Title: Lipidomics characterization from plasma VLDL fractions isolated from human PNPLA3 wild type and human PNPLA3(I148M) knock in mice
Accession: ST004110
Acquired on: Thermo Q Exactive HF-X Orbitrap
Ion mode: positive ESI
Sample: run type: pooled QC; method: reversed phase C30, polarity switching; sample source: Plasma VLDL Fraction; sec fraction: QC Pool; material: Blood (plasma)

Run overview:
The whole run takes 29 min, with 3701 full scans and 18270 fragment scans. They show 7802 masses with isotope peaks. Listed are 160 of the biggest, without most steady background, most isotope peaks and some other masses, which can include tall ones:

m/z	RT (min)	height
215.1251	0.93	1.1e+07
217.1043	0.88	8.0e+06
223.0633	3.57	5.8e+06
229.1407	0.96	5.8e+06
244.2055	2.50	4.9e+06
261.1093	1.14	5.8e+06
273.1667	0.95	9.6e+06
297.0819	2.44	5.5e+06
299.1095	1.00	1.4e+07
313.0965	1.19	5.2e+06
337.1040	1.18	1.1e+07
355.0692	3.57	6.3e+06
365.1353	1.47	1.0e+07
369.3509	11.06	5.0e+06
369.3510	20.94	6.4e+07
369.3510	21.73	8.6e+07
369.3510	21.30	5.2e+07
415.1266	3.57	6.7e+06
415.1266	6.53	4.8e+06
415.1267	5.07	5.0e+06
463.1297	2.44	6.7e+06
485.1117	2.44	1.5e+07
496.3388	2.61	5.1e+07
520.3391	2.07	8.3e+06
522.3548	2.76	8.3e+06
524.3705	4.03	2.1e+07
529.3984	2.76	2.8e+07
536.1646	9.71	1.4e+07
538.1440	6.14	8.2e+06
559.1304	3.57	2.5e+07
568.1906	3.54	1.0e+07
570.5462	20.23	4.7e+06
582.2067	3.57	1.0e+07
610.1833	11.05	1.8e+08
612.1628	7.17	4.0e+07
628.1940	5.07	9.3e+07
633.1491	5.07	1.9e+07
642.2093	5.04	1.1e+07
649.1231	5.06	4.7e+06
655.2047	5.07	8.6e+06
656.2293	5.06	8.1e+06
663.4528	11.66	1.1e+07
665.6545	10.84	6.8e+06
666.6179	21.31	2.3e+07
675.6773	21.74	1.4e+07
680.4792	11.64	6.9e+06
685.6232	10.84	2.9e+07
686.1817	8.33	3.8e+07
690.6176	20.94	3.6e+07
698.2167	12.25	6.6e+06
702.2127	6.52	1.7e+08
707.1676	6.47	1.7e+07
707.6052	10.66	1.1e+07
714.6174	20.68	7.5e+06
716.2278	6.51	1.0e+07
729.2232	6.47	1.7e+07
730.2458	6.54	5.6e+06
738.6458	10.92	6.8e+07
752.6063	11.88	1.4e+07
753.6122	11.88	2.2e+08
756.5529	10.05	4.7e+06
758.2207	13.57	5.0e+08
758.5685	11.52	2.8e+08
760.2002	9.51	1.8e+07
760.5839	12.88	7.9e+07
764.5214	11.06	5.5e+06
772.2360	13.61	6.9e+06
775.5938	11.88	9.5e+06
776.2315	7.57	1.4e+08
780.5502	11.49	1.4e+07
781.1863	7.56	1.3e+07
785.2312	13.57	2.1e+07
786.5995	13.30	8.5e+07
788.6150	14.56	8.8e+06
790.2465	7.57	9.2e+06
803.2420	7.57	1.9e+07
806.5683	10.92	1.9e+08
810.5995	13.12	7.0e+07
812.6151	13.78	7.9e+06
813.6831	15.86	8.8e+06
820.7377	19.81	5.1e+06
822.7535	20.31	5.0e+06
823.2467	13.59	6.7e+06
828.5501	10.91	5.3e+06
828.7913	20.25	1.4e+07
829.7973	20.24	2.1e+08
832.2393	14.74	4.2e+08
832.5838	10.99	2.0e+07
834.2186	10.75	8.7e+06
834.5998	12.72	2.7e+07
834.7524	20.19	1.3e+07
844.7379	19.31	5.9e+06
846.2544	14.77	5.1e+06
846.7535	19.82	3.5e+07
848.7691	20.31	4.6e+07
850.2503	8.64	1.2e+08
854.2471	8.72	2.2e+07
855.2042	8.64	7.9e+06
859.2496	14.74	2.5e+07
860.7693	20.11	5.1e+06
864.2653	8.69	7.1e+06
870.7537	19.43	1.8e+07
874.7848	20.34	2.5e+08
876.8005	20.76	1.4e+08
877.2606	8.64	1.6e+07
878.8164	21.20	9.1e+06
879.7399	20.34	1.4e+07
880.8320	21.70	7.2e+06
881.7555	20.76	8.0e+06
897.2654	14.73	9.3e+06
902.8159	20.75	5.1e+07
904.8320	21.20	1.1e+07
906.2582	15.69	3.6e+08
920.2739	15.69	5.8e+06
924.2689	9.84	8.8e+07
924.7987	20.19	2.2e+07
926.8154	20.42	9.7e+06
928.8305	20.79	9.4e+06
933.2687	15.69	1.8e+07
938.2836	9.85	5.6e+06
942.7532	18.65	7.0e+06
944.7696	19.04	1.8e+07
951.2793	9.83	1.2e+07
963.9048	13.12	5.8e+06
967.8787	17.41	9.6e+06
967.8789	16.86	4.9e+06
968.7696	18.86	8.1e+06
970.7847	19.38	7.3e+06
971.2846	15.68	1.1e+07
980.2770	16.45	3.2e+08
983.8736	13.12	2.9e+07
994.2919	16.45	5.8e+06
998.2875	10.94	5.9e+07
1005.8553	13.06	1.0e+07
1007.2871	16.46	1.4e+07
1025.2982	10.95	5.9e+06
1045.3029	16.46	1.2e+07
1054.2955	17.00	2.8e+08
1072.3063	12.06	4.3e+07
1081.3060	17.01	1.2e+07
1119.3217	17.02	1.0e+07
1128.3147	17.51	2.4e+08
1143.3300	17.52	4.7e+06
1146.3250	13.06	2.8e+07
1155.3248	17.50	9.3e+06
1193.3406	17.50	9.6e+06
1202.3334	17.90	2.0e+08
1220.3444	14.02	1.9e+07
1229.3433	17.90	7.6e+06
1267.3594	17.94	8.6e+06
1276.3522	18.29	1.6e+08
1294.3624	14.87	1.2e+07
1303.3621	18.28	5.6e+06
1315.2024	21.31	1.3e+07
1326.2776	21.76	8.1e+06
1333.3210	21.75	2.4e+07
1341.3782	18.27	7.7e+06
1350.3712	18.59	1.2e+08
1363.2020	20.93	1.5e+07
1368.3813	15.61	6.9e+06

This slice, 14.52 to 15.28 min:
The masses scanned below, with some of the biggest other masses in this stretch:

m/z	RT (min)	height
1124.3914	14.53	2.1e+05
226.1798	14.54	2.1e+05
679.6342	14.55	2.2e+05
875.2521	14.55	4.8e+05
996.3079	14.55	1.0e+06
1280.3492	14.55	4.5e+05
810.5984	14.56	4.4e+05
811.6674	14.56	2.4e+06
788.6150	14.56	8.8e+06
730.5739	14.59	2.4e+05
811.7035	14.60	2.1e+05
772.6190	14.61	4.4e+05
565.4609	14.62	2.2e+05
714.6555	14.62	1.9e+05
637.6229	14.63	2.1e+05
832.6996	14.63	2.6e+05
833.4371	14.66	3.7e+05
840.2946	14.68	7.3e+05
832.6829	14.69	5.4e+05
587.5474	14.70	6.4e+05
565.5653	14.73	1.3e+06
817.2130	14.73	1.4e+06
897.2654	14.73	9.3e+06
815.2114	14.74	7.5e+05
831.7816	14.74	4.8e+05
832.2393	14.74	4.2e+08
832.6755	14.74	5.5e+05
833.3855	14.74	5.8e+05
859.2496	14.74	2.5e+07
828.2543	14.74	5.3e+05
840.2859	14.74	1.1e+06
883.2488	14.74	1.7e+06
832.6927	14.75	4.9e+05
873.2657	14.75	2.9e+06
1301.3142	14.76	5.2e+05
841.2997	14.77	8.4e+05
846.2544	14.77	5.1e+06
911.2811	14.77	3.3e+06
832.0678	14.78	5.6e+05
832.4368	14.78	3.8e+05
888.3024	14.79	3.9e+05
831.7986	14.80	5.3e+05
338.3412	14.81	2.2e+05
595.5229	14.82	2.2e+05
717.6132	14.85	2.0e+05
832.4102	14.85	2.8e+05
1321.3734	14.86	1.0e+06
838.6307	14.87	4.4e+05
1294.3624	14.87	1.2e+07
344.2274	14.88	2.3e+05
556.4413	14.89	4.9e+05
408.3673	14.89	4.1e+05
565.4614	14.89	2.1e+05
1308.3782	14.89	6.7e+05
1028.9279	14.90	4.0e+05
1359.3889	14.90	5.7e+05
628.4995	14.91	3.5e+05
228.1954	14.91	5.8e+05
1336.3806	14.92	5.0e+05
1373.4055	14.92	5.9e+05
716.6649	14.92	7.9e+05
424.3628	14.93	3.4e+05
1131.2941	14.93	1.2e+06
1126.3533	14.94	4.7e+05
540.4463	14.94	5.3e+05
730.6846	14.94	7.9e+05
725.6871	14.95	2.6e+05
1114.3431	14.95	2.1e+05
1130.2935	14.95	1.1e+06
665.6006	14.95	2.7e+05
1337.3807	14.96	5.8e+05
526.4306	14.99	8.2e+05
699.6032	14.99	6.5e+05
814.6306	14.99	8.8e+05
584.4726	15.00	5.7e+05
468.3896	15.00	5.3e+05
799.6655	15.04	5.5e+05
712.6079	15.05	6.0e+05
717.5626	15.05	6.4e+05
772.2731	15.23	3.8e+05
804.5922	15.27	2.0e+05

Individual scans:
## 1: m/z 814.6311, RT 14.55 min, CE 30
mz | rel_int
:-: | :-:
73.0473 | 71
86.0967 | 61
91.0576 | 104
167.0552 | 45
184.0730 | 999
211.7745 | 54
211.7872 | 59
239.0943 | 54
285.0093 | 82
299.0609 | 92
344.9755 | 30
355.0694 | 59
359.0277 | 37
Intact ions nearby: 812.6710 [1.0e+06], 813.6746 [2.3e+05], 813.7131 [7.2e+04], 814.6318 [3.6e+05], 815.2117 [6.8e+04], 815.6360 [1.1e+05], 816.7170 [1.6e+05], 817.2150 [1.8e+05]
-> Lipid: PC 38:2 (C46H88NO8P, [M+H]+).
Peaks: 184.0730 = C5H15NO4P+; 86.0967 = C5H12N+

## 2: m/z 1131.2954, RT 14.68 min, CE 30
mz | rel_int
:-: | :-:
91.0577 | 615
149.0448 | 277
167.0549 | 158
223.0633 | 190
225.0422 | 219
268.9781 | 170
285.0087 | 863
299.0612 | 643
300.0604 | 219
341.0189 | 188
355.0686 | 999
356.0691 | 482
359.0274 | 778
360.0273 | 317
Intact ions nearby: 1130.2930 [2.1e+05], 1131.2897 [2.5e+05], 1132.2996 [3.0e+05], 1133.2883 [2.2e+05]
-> Reads as siloxane background ion. (p = 0.95)

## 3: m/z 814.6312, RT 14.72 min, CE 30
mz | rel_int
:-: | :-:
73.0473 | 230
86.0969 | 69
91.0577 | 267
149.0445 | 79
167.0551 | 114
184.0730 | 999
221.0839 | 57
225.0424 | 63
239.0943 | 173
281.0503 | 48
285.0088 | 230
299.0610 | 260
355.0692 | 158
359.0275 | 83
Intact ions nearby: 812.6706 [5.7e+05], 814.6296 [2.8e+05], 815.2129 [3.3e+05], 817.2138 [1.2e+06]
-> phosphatidylcholine; PC 38:2; C46H88NO8P; [M+H]+.
Peaks: 239.0943 = C15H13NO2+•; 184.0730 = C5H15NO4P+; 149.0445 = C5H9O5+; 86.0969 = C5H12N+

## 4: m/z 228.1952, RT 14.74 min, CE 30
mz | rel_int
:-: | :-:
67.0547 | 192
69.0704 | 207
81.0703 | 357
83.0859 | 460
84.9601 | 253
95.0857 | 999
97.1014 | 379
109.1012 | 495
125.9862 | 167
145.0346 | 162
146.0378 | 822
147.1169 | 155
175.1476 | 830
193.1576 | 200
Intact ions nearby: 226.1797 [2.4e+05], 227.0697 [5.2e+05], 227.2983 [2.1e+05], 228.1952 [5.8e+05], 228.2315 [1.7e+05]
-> The ion is C13H26NO2+. (p = 1.00).
Peaks: 175.1476 = C13H19+ (loss of 2 H2O + NH3); 147.1169 = C11H15+; 109.1012 = C8H13+; 97.1014 = C7H13+; 95.0857 = C7H11+; 83.0859 = C6H11+; 81.0703 = C6H9+; 69.0704 = C5H9+; 67.0547 = C5H7+

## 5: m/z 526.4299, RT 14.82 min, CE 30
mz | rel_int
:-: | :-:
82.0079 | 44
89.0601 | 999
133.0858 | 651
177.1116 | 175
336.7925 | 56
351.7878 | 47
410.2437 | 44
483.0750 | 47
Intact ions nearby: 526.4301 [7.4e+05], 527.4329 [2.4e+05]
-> Likely formula C27H56O8 ([M+NH4]+, ion C27H60NO8+). (p = 0.95). Likely class: Organooxygen compounds.
Ranked candidates for C27H56O8 [M+NH4]+: CCCCCCCCCCCCCOCCOCCOCCOCCOCCOCCOCCO, p=0.19; CCCCCCCCCCCC(C)OCCOCCOCCOCCOCCOCCOCCO (in silico), p=0.10; other, p=0.71

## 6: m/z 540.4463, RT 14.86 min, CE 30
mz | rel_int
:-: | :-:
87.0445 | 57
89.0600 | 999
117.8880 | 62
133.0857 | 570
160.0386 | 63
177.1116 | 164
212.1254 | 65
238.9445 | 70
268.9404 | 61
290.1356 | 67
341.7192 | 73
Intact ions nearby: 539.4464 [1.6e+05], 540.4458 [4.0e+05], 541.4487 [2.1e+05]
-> Tentatively CCCCCCCCCCCCCCOCCOCCOCCOCCOCCOCCOCCO or a related isomer (C28H58O8, [M+NH4]+). (p = 0.52). Likely class: Organooxygen compounds.
Peaks: 87.0445 = C4H7O2+
Ranked candidates for C28H58O8 [M+NH4]+: CCCCCCCCCCCCCCOCCOCCOCCOCCOCCOCCOCCO, p=0.34; other, p=0.66

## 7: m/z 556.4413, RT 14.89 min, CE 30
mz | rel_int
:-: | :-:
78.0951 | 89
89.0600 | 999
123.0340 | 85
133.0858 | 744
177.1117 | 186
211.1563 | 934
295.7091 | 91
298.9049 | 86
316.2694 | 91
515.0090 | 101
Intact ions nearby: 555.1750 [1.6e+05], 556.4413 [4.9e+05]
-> The ion is C28H62NO9+. (p = 0.99).
Peaks: 177.1117 = C8H17O4+; 133.0858 = C6H13O3+; 89.0600 = C4H9O2+

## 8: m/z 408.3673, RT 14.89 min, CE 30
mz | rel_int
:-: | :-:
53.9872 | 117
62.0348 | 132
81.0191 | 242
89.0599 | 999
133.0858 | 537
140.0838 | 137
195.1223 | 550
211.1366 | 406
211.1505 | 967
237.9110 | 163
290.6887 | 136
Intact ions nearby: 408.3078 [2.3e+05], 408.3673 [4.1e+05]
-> Fragments with one fitting formula: 133.0858 C6H13O3+, 89.0599 C4H9O2+. No confident formula. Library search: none.

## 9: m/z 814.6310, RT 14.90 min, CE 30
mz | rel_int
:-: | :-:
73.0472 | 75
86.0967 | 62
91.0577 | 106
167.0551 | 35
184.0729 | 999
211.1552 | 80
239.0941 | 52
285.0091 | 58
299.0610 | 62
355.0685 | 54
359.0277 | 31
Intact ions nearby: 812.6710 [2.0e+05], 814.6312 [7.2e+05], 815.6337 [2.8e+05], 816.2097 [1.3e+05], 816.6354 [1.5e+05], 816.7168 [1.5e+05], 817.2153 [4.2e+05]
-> [M+H]+ of PC 38:2, C46H88NO8P (rule-based lipid annotation). Sum composition; the individual chains are not resolved.
Peaks: 184.0729 = C5H15NO4P+; 86.0967 = C5H12N+

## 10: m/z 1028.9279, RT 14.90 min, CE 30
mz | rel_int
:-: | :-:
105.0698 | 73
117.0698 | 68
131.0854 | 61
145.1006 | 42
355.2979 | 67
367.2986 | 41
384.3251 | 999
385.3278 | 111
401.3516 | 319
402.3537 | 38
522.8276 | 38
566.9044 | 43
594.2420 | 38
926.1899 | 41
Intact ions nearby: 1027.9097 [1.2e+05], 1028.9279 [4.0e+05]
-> Fragments with one fitting formula: 131.0854 C10H11+, 117.0698 C9H9+, 105.0698 C8H9+. No confident formula. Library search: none.

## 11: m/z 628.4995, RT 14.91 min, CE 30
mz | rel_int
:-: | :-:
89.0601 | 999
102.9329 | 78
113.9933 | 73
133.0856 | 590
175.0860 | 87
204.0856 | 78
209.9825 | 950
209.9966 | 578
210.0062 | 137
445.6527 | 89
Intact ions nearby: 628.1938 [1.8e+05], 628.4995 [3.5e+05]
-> Fragments with one fitting formula: 133.0856 C6H13O3+, 89.0601 C4H9O2+. No confident formula. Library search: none.

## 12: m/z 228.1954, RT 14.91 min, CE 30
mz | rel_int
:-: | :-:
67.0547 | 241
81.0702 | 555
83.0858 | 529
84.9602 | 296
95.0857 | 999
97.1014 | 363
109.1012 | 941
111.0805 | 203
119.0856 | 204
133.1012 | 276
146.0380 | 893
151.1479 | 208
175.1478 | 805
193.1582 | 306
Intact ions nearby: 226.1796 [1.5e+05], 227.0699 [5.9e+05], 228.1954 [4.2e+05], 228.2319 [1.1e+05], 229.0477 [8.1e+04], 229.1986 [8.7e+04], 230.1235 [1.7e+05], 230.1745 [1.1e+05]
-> Tentatively 13-aminotridec-8-enoic acid, NCCCCC=CCCCCCCC(=O)O or a related isomer (C13H25NO2, [M+H]+). (p = 0.63). Likely class: Fatty Acyls.
Peaks: 193.1582 = C13H21O+ (loss of H2O + NH3); 175.1478 = C13H19+ (loss of 2 H2O + NH3); 151.1479 = C11H19+ (loss of C2H7NO2); 133.1012 = C10H13+; 119.0856 = C9H11+; 111.0805 = C7H11O+; 109.1012 = C8H13+; 97.1014 = C7H13+; 95.0857 = C7H11+; 83.0858 = C6H11+; 81.0702 = C6H9+; 67.0547 = C5H7+

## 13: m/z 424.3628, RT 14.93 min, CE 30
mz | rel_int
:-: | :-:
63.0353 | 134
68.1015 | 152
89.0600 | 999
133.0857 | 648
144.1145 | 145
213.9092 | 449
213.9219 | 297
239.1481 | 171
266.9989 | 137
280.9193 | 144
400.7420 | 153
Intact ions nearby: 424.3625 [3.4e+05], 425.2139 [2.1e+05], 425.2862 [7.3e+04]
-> Tentatively Laureth-5, CCCCCCCCCCCCOCCOCCOCCOCCOCCO or a related isomer (C22H46O6, [M+NH4]+). (p = 0.51)

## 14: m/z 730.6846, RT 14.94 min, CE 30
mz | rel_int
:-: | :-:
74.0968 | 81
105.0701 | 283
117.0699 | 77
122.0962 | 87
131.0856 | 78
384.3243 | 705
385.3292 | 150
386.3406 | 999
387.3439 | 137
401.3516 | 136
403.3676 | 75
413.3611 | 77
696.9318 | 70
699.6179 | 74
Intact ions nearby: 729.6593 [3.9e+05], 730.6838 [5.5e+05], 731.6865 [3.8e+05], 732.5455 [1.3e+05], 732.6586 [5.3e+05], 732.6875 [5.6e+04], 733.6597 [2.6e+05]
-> Fragments with one fitting formula: 131.0856 C10H11+, 122.0962 C8H12N+, 117.0699 C9H9+, 105.0701 C8H9+, 74.0968 C4H12N+. No confident formula. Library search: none.

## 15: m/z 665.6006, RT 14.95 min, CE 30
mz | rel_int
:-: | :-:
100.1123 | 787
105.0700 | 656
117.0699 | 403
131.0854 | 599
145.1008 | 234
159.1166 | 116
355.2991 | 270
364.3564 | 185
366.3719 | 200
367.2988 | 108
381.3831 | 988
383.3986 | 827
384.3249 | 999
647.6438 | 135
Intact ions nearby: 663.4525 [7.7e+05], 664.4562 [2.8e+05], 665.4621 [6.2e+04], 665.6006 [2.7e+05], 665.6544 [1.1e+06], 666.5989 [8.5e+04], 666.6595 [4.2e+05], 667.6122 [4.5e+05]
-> Fragments with one fitting formula: 159.1166 C12H15+, 131.0854 C10H11+, 117.0699 C9H9+, 105.0700 C8H9+, 100.1123 C6H14N+. No confident formula. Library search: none. The spectrum may be mixed.

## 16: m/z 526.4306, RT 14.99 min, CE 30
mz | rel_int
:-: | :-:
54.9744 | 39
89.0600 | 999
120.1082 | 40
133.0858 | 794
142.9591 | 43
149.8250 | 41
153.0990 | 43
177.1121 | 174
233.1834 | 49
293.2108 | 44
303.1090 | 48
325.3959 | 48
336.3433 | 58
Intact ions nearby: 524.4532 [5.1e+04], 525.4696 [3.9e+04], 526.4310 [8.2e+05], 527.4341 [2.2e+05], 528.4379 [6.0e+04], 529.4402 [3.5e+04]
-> Likely formula C27H56O8 ([M+NH4]+, ion C27H60NO8+). (p = 0.94). Likely class: Organooxygen compounds.
Ranked candidates for C27H56O8 [M+NH4]+: CCCCCCCCCCCCCOCCOCCOCCOCCOCCOCCOCCO, p=0.19; CCCCCCCCCCCC(C)OCCOCCOCCOCCOCCOCCOCCO (in silico), p=0.10; other, p=0.71

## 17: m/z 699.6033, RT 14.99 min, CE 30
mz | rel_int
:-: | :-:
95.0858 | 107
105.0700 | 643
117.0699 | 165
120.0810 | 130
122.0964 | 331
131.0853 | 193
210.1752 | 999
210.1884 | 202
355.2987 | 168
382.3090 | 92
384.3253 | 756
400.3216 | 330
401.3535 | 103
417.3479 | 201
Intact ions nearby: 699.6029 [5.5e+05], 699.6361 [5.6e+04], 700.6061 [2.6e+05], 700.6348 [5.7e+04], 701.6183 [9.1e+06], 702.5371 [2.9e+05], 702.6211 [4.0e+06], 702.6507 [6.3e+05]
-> Best ion formula, uncertain: C44H79N2O4+. (p = 0.64).
Peaks: 417.3479 = C26H45N2O2+; 401.3535 = C26H45N2O+; 400.3216 = C26H42NO2+; 384.3253 = C26H42NO+; 131.0853 = C10H11+; 122.0964 = C8H12N+; 120.0810 = C8H10N+; 117.0699 = C9H9+; 105.0700 = C8H9+; 95.0858 = C7H11+
Ranked candidates for C44H78N2O4 [M+H]+: CCCCCCC(O)CC=CCCCCCCCC(=O)NCc1cccc(CNC(=O)CCCCCCCCCCC(O)CCCCCC)c1 (in silico), p=0.15; other, p=0.85

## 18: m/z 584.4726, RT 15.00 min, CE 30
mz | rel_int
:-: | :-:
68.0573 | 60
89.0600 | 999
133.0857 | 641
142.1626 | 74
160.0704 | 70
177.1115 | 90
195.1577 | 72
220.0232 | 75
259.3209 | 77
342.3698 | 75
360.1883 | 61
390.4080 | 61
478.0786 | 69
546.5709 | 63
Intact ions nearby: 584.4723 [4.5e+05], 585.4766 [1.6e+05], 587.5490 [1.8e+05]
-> Tentatively CCCCCCCCCCCCCCOCCOCCOCCOCCOCCOCCOCCOCCO or a related isomer (C30H62O9, [M+NH4]+). (p = 0.52). Likely class: Organooxygen compounds.
Peaks: 177.1115 = C8H17O4+; 133.0857 = C6H13O3+; 89.0600 = C4H9O2+
Ranked candidates for C30H62O9 [M+NH4]+: CCCCCCCCCCCCCCOCCOCCOCCOCCOCCOCCOCCOCCO, p=0.44; other, p=0.56

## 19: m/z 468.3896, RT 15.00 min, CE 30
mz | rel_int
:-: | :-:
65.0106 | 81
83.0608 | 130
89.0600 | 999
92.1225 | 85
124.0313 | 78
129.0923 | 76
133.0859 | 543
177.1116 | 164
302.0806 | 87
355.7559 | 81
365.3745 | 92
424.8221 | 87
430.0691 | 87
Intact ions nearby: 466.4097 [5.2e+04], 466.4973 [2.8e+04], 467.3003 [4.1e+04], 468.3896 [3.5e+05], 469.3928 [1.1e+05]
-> Tentatively Hexaethylene glycol monododecyl ether, CCCCCCCCCCCCOCCOCCOCCOCCOCCOCCO or a related isomer (C24H50O7, [M+NH4]+). (p = 0.51). Likely class: Organooxygen compounds.
Ranked candidates for C24H50O7 [M+NH4]+: Hexaethylene glycol monododecyl ether, CCCCCCCCCCCCOCCOCCOCCOCCOCCOCCO, p=0.27; other, p=0.73

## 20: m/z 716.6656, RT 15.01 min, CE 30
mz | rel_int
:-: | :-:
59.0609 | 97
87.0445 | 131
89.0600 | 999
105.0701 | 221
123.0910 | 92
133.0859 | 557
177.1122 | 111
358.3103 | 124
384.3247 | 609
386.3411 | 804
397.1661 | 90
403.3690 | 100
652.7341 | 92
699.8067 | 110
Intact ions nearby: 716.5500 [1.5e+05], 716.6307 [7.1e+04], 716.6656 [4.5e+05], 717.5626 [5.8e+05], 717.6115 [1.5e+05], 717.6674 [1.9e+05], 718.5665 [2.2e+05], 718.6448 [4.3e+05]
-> Fragments with one fitting formula: 133.0859 C6H13O3+, 105.0701 C8H9+, 89.0600 C4H9O2+, 87.0445 C4H7O2+, 59.0609 C2H7N2+. No confident formula. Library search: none.

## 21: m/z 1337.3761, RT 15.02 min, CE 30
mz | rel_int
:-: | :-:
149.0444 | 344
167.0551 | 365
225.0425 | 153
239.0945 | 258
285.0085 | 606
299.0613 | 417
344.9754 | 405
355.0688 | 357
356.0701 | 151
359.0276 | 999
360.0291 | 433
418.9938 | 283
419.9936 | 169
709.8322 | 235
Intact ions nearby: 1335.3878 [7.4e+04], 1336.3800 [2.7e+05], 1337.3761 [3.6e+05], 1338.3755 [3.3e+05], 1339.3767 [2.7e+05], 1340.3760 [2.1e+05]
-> Reads as siloxane background ion. (p = 0.95)

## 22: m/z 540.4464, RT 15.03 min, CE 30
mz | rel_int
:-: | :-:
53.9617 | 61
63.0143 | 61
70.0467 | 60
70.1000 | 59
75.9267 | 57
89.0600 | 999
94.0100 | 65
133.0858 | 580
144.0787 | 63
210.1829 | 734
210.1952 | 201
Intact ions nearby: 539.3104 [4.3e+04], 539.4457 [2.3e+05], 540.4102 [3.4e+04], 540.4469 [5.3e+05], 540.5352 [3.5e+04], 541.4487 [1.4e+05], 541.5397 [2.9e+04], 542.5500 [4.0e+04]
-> Best ion formula, uncertain: C28H62NO8+. (p = 0.57).
Ranked candidates for C28H58O8 [M+NH4]+: CCCCCCCCCCCCCCOCCOCCOCCOCCOCCOCCOCCO, p=0.39; other, p=0.61

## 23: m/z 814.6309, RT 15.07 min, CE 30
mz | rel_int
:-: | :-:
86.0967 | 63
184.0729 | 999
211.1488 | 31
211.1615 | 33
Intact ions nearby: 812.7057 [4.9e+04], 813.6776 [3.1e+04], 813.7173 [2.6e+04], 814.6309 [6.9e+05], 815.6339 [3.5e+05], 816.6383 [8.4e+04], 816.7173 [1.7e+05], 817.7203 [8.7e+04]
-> PC 38:2, C46H88NO8P, [M+H]+; phosphatidylcholine by its class-specific fragments. Only the total of carbons and double bonds is known.
Peaks: 184.0729 = C5H15NO4P+; 86.0967 = C5H12N+

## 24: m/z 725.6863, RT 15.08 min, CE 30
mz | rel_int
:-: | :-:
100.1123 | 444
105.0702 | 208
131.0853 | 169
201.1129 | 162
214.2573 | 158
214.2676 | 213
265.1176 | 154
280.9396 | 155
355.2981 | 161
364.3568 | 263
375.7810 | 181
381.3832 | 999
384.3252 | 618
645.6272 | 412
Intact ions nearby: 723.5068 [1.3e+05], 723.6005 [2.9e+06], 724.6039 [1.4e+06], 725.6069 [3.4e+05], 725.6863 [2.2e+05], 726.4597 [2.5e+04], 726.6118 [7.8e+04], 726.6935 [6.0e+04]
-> Fragments with one fitting formula: 131.0853 C10H11+, 105.0702 C8H9+, 100.1123 C6H14N+. No confident formula. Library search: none. The spectrum may be mixed.

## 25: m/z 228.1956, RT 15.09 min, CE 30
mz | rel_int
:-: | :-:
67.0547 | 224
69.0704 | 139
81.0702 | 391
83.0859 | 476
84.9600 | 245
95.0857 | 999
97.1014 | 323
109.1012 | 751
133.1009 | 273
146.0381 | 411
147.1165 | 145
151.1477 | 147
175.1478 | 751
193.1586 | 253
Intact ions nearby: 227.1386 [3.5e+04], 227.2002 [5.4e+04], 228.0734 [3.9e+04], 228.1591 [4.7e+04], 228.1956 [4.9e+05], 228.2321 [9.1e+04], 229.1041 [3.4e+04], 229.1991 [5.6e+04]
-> The ion is C13H26NO2+. (p = 1.00). Likely class: Fatty Acyls.
Peaks: 193.1586 = C13H21O+ (loss of H2O + NH3); 175.1478 = C13H19+ (loss of 2 H2O + NH3); 151.1477 = C11H19+ (loss of C2H7NO2); 147.1165 = C11H15+; 133.1009 = C10H13+; 109.1012 = C8H13+; 97.1014 = C7H13+; 95.0857 = C7H11+; 83.0859 = C6H11+; 81.0702 = C6H9+; 69.0704 = C5H9+; 67.0547 = C5H7+

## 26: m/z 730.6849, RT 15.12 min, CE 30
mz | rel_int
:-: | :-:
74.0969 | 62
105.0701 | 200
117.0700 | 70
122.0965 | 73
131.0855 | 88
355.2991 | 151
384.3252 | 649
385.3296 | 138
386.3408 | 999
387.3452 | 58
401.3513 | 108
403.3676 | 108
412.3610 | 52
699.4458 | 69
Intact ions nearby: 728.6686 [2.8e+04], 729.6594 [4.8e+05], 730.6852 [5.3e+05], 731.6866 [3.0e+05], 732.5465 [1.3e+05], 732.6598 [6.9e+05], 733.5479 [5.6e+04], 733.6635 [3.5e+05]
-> Fragments with one fitting formula: 131.0855 C10H11+, 122.0965 C8H12N+, 117.0700 C9H9+, 105.0701 C8H9+, 74.0969 C4H12N+. No confident formula. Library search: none.

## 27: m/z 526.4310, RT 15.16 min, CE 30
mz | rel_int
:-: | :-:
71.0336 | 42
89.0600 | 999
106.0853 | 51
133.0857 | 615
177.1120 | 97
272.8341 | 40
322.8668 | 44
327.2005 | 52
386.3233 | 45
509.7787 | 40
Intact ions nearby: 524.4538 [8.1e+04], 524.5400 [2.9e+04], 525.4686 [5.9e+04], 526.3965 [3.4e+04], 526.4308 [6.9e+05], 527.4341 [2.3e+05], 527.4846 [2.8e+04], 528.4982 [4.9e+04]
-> Likely formula C27H56O8 ([M+NH4]+, ion C27H60NO8+). (p = 0.96). Likely class: Organooxygen compounds.
Ranked candidates for C27H56O8 [M+NH4]+: CCCCCCCCCCCCCOCCOCCOCCOCCOCCOCCOCCO, p=0.19; CCCCCCCCCCCC(C)OCCOCCOCCOCCOCCOCCOCCO (in silico), p=0.10; other, p=0.71

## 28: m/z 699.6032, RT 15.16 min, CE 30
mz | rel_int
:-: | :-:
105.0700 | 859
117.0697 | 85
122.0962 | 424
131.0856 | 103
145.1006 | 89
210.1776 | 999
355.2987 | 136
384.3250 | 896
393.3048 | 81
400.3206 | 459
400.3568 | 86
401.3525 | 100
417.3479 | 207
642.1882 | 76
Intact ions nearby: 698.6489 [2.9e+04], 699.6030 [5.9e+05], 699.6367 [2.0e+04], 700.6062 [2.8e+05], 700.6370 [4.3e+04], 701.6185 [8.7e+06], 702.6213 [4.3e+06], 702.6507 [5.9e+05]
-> Best ion formula, uncertain: C44H79N2O4+. (p = 0.64).
Peaks: 417.3479 = C26H45N2O2+; 401.3525 = C26H45N2O+; 400.3568 = C27H46NO+; 400.3206 = C26H42NO2+; 145.1006 = C11H13+; 131.0856 = C10H11+; 122.0962 = C8H12N+; 117.0697 = C9H9+; 105.0700 = C8H9+
Ranked candidates for C44H78N2O4 [M+H]+: CCCCCCC(O)CC=CCCCCCCCC(=O)NCc1cccc(CNC(=O)CCCCCCCCCCC(O)CCCCCC)c1 (in silico), p=0.15; other, p=0.85

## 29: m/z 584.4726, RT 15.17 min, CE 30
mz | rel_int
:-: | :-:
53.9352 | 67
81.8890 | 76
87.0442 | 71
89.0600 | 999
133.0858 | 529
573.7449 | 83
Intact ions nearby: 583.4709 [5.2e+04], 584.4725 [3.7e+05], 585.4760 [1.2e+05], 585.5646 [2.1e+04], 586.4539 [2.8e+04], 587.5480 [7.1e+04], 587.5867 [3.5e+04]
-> Tentatively CCCCCCCCCCCCCCOCCOCCOCCOCCOCCOCCOCCOCCO or a related isomer (C30H62O9, [M+NH4]+). (p = 0.52). Likely class: Organooxygen compounds.
Peaks: 133.0858 = C6H13O3+; 89.0600 = C4H9O2+; 87.0442 = C4H7O2+
Ranked candidates for C30H62O9 [M+NH4]+: CCCCCCCCCCCCCCOCCOCCOCCOCCOCCOCCOCCOCCO, p=0.44; other, p=0.56

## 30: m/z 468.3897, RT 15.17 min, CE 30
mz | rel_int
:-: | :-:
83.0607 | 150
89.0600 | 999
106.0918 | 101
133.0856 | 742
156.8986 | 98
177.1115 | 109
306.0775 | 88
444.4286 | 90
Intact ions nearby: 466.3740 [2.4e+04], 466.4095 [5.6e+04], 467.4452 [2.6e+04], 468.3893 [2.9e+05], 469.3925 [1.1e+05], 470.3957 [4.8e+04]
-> Likely formula C24H50O7 ([M+NH4]+, ion C24H54NO7+). (p = 0.74). Likely class: Organooxygen compounds.
Ranked candidates for C24H50O7 [M+NH4]+: Hexaethylene glycol monododecyl ether, CCCCCCCCCCCCOCCOCCOCCOCCOCCOCCO, p=0.31; other, p=0.69

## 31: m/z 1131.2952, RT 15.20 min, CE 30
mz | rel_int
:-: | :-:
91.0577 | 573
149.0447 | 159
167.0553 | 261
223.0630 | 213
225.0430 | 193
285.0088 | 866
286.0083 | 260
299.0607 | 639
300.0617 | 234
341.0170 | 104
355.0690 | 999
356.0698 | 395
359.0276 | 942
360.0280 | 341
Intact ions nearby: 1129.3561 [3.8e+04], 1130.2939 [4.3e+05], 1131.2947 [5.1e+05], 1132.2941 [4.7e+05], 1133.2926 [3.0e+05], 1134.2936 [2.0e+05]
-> Reads as siloxane background ion. (p = 0.95)

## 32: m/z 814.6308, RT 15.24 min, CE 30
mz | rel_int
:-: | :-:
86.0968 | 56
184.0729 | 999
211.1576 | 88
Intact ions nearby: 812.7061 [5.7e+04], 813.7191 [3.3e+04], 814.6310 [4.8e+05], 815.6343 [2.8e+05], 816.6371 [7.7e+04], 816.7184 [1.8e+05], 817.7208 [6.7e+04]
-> Fragments are those of a phosphatidylcholine. Mass fits PC 38:2, C46H88NO8P, as [M+H]+. Sum composition; the individual chains are not resolved.
Peaks: 184.0729 = C5H15NO4P+; 86.0968 = C5H12N+

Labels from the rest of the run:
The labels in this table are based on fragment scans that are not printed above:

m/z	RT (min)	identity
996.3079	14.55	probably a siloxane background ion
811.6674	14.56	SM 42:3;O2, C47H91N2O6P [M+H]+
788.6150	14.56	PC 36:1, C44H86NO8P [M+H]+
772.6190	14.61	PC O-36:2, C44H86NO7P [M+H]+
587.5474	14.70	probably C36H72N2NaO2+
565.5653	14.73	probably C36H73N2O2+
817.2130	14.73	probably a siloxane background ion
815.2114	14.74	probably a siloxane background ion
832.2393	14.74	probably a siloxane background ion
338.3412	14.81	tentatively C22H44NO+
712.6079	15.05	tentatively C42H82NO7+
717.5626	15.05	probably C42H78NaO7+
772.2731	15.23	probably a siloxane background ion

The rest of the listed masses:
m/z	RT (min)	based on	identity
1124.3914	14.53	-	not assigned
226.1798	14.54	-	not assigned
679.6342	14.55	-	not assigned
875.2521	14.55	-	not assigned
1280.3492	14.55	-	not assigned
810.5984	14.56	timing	probably [M+Na]+ of the molecule that gives 788.6150 (PC 36:1)
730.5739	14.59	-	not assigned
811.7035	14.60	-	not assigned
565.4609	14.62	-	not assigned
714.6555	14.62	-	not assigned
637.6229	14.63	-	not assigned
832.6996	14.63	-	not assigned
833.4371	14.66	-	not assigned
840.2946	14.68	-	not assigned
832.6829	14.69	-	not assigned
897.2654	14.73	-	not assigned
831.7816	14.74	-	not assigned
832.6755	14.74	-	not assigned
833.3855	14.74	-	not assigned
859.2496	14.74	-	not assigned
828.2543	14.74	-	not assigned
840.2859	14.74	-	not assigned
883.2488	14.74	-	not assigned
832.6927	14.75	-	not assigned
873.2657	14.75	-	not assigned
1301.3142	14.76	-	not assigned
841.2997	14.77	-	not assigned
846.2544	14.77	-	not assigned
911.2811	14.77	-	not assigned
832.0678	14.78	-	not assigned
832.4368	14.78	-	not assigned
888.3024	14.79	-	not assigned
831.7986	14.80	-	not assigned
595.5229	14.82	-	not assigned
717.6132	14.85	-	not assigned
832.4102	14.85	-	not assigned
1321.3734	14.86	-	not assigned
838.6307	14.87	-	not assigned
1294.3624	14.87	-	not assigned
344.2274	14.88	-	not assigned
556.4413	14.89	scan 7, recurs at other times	C28H62NO9+ (perhaps background, or a peak's tail)
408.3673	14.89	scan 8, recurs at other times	not assigned (perhaps background, or a peak's tail)
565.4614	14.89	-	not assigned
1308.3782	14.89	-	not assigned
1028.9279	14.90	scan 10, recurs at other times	not assigned (perhaps background, or a peak's tail)
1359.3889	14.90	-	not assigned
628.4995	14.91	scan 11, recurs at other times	not assigned (perhaps background, or a peak's tail)
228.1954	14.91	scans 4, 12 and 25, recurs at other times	tentatively 13-aminotridec-8-enoic acid or an isomer, C13H25NO2 [M+H]+ (perhaps background, or a peak's tail)
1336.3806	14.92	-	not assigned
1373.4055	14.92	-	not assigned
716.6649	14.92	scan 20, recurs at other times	not assigned (perhaps background, or a peak's tail)
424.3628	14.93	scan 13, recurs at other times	tentatively Laureth-5 or an isomer, C22H46O6 [M+NH4]+, usually a lab contaminant (perhaps background, or a peak's tail)
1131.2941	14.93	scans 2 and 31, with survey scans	probably an isotope peak of 1130.2935
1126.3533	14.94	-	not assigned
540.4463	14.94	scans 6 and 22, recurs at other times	tentatively CCCCCCCCCCCCCCOCCOCCOCCOCCOCCOCCOCCO or an isomer, C28H58O8 [M+NH4]+, usually a lab contaminant (perhaps background, or a peak's tail)
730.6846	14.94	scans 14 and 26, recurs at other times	not assigned (perhaps background, or a peak's tail)
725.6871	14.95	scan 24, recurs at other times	not assigned (perhaps background, or a peak's tail)
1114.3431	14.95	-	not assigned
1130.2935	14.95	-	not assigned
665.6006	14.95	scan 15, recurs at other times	not assigned (perhaps background, or a peak's tail)
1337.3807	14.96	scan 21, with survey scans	probably an isotope peak of 1336.3806
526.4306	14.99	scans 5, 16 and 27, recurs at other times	probably C27H56O8 [M+NH4]+ (perhaps background, or a peak's tail)
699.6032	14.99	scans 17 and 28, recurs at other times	tentatively C44H79N2O4+ (perhaps background, or a peak's tail)
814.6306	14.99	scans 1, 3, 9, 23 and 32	PC 38:2, C46H88NO8P [M+H]+
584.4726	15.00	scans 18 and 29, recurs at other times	tentatively CCCCCCCCCCCCCCOCCOCCOCCOCCOCCOCCOCCOCCO or an isomer, C30H62O9 [M+NH4]+, usually a lab contaminant (perhaps background, or a peak's tail)
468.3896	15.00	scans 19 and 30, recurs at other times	tentatively Hexaethylene glycol monododecyl ether or an isomer, C24H50O7 [M+NH4]+, usually a lab contaminant (perhaps background, or a peak's tail)
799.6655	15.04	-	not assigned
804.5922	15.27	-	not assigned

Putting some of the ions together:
- At 14.56 min, 2 masses probably come from one molecule, PC 36:1 (C44H86NO8P): 788.6150 [M+H]+ and 810.5984 [M+Na]+.